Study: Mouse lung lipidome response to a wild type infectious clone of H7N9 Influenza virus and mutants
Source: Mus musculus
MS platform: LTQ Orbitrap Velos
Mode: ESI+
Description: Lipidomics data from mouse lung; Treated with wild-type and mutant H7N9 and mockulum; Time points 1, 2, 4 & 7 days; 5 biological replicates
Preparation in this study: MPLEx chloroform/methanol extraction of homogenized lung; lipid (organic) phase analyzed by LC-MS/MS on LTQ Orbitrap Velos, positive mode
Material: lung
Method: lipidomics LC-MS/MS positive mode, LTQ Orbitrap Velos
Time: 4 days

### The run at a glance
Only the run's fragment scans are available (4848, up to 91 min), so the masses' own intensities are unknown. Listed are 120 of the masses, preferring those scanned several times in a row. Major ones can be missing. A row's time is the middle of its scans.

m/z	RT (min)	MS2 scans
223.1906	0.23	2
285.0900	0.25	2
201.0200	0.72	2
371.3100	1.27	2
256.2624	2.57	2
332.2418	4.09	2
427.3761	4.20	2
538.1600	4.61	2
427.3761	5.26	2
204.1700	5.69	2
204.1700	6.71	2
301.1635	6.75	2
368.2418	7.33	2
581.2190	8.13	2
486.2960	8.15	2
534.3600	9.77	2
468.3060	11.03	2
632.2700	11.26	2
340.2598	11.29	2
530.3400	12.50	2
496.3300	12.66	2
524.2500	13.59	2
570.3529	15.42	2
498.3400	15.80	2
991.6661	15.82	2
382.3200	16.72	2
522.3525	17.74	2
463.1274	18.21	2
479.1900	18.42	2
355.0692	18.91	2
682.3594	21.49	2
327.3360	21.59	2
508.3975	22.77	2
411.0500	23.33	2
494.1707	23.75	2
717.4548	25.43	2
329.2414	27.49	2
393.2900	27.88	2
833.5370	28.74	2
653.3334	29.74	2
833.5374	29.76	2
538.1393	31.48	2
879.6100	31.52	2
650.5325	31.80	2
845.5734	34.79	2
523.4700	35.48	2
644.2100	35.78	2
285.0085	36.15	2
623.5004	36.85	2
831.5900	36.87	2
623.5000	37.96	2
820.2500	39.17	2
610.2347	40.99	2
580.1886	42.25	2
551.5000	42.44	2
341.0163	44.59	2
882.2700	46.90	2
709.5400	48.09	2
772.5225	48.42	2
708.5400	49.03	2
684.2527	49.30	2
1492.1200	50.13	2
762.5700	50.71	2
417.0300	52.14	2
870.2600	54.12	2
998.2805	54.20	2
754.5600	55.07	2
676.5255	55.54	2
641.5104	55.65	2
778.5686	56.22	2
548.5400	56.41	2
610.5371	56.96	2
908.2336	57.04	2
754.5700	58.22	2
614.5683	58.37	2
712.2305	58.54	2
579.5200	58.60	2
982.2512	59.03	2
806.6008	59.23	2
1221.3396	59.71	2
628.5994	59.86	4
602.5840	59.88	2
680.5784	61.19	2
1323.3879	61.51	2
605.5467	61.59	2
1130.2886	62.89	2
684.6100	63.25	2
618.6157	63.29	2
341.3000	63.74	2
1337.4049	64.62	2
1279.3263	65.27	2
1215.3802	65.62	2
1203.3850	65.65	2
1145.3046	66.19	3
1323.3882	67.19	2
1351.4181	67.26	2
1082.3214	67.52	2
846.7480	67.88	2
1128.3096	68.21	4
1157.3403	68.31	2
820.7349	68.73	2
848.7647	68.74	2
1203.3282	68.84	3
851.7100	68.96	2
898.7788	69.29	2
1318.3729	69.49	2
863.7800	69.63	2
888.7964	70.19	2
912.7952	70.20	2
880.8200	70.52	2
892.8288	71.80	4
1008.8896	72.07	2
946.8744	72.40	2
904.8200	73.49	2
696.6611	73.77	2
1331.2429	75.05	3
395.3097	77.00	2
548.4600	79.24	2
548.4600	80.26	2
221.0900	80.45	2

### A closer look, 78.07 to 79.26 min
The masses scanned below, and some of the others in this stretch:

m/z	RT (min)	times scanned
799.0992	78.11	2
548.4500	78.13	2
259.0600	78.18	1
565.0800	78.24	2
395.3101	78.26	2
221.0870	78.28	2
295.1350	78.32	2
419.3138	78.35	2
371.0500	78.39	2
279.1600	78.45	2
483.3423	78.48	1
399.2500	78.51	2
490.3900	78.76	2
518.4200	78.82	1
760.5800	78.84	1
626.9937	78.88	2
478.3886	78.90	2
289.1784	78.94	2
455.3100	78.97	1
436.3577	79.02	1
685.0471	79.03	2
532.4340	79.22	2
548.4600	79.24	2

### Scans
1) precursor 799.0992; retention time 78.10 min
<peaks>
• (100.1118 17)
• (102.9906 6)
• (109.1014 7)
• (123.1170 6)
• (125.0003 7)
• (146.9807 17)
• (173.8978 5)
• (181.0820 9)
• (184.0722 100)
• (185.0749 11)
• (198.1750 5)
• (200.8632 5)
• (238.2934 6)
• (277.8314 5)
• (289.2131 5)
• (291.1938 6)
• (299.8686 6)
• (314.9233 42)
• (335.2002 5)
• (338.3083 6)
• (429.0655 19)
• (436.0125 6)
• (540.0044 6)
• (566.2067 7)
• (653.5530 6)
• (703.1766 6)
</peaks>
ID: Low-mass fragments fit 123.1170 C9H15+, 109.1014 C8H13+, 100.1118 C6H14N+. No formula scored well. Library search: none.

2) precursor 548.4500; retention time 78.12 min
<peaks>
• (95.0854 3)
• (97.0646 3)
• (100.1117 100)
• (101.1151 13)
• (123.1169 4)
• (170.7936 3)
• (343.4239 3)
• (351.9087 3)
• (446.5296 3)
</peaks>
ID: Low-mass fragments fit 100.1117 C6H14N+. Candidate ion formulas, none certain: C30H62NO7+, score 0.52. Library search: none.

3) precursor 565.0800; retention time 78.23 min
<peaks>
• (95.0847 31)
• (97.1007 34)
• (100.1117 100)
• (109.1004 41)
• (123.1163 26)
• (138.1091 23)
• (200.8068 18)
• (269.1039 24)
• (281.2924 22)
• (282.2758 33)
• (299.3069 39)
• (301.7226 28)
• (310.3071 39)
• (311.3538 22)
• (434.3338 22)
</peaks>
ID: [M+H]+ of C16H26N2O16P2; a weak lead is dTDP-D-glucose, Cc1cn(C2CC(O)C(COP(=O)(O)OP(=O)(O)OC3OC(CO)C(O)C(O)C3O)O2)c(=O)[nH]c1=O or something close to it. A better scan would help confirm this.

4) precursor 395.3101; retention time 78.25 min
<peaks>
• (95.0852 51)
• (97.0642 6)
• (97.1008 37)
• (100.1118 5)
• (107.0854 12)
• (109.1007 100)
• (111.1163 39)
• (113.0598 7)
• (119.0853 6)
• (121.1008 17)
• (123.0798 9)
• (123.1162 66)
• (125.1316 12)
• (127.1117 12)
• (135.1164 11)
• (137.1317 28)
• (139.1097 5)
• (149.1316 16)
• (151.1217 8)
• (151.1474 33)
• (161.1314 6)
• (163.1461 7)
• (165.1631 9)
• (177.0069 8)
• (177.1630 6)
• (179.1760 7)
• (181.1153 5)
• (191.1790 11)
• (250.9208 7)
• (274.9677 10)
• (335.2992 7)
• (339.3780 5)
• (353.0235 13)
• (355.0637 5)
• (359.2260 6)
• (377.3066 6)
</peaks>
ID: Low-mass fragments fit 123.1162 C9H15+, 111.1163 C8H15+, 109.1007 C8H13+, 97.1008 C7H13+, 95.0852 C7H11+. No formula scored well. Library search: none.

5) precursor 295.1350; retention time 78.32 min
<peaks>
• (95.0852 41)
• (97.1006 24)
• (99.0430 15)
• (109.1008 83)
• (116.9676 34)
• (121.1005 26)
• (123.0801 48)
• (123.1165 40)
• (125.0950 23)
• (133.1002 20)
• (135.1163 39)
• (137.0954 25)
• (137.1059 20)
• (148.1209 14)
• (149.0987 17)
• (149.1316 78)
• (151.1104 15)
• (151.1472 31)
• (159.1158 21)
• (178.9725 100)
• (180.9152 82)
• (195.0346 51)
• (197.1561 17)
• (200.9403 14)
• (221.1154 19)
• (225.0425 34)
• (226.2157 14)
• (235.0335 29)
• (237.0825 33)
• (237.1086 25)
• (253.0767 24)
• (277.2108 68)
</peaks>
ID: Low-mass fragments fit 149.1316 C11H17+, 123.1165 C9H15+, 123.0801 C8H11O+, 109.1008 C8H13+, 95.0852 C7H11+. No formula scored well. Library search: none.

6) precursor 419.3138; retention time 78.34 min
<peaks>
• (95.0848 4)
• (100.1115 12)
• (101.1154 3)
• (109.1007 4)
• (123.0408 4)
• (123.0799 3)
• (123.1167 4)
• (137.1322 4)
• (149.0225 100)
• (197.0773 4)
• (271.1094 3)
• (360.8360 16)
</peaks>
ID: C26H43O4+; most likely C26H42O4 as [M+H]+. No structure assigned. Class: Benzene and substituted derivatives.

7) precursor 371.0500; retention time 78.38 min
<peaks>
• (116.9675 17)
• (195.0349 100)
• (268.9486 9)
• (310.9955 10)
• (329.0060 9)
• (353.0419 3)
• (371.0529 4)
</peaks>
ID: Candidate ion formulas, none certain: C15H16FN2O4S2+, score 0.33. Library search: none.

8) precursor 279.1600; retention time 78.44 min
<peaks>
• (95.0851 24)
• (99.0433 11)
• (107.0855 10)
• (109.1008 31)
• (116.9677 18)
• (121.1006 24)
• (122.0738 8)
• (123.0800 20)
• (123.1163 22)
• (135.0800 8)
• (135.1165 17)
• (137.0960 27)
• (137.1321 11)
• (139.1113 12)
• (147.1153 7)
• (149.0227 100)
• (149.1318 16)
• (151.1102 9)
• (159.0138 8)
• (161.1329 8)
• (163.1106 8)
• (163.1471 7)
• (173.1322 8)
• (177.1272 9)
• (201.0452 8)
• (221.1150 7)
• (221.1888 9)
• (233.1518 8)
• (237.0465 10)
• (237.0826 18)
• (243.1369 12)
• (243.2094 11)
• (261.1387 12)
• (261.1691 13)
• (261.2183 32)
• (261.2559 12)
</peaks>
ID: Low-mass fragments fit 137.0960 C9H13O+, 123.1163 C9H15+, 121.1006 C9H13+, 109.1008 C8H13+, 95.0851 C7H11+. No formula scored well. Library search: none.

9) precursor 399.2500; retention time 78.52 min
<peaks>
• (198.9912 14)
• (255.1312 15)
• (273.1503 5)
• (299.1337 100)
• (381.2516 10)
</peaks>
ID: Ion formula C18H40O7P+; adduct and structure open. A better scan would help confirm this. Some main peaks are unassigned, so the spectrum may be mixed.

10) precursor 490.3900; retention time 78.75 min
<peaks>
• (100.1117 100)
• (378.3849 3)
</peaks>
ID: Low-mass fragments fit 100.1117 C6H14N+. Candidate ion formulas, none certain: C27H56NO4S+, score 0.32. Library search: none.

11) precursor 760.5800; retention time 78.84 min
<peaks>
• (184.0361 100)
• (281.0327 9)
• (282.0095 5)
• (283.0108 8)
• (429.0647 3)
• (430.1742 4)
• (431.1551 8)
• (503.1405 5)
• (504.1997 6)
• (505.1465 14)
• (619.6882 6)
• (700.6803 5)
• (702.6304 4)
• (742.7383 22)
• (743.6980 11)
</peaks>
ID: Ion formula C42H83NO8P+; adduct and structure open. Class: Glycerophospholipids.

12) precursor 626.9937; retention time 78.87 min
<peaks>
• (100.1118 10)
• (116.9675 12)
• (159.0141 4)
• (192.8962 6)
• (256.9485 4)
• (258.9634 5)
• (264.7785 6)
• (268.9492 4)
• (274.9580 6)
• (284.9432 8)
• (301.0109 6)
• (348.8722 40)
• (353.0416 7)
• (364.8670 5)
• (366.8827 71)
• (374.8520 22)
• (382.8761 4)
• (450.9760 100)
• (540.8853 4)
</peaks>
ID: Likely inorganic or metal-containing ion.

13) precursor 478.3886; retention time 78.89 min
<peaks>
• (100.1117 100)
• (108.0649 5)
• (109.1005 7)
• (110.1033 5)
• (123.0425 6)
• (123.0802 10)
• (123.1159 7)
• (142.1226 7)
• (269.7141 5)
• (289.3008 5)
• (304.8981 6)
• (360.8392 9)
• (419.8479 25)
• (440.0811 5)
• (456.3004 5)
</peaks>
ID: Low-mass fragments fit 142.1226 C8H16NO+, 123.1159 C9H15+, 123.0802 C8H11O+, 109.1005 C8H13+, 100.1117 C6H14N+. Candidate ion formulas, none certain: C29H52NO4+, score 0.31. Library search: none.

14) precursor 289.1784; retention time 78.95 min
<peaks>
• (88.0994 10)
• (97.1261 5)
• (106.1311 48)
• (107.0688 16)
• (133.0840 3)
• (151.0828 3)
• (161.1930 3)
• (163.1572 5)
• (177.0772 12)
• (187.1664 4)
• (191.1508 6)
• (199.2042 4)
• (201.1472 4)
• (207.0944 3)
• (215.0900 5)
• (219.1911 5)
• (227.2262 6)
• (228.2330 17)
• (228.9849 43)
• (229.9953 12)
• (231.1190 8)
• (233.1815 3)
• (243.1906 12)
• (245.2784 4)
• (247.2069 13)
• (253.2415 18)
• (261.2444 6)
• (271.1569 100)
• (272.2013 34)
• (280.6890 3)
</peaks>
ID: Best ion formula, uncertain: C18H25O3+. A better scan would help confirm this. Some main peaks are unassigned, so the spectrum may be mixed.

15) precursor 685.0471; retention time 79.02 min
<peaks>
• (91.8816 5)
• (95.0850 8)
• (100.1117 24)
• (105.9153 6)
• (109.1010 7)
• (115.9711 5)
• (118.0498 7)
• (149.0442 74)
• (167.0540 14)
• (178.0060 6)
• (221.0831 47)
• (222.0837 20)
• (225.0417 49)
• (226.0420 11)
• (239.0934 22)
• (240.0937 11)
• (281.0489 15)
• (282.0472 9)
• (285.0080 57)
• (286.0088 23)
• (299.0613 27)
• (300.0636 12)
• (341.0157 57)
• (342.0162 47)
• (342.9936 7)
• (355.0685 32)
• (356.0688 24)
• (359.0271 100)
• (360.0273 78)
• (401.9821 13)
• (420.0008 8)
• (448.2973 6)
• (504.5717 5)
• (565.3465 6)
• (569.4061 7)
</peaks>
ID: Low-mass fragments fit 118.0498 C4H8NO3+, 109.1010 C8H13+, 100.1117 C6H14N+, 95.0850 C7H11+. No formula scored well. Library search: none.

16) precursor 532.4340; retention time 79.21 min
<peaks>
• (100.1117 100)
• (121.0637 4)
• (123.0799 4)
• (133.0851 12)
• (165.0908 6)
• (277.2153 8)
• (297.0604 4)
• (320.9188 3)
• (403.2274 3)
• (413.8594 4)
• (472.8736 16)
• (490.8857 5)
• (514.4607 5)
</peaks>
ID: Best ion formula, uncertain: C33H58NO4+. A better scan would help confirm this.

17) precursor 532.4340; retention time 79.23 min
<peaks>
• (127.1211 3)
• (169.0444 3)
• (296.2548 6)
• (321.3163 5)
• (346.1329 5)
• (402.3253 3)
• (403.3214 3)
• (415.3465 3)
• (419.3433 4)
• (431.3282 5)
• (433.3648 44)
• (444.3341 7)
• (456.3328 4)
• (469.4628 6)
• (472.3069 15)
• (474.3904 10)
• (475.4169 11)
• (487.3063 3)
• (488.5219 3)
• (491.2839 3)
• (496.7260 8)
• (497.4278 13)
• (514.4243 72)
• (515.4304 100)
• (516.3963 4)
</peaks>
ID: Ion formula C33H58NO4+; adduct and structure open.

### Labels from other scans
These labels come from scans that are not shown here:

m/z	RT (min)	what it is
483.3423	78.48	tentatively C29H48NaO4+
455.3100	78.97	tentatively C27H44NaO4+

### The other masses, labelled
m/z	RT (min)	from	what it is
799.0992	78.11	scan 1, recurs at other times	unlabelled (perhaps background, or a peak's tail)
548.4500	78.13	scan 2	unlabelled
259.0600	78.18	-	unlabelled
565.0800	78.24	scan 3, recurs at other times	tentatively dTDP-D-glucose or an isomer, C16H26N2O16P2 [M+H]+ (perhaps background, or a peak's tail)
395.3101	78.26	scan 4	unlabelled
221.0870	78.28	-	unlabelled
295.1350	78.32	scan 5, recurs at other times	unlabelled (perhaps background, or a peak's tail)
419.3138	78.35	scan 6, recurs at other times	probably C26H42O4 [M+H]+ (perhaps background, or a peak's tail)
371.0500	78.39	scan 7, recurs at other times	unlabelled (perhaps background, or a peak's tail)
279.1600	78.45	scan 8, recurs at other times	unlabelled (perhaps background, or a peak's tail)
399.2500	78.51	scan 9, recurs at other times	probably C18H40O7P+ (the spectrum may be mixed) (perhaps background, or a peak's tail)
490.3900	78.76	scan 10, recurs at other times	unlabelled (perhaps background, or a peak's tail)
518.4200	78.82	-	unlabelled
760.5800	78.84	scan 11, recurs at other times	C42H83NO8P+ (perhaps background, or a peak's tail)
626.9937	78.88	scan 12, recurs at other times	probably an inorganic or metal-containing ion (perhaps background, or a peak's tail)
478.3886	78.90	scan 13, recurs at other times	unlabelled (perhaps background, or a peak's tail)
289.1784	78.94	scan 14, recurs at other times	tentatively C18H25O3+ (the spectrum may be mixed) (perhaps background, or a peak's tail)
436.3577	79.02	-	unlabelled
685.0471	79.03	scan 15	unlabelled
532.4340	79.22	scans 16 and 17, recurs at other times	tentatively C33H58NO4+ (perhaps background, or a peak's tail)
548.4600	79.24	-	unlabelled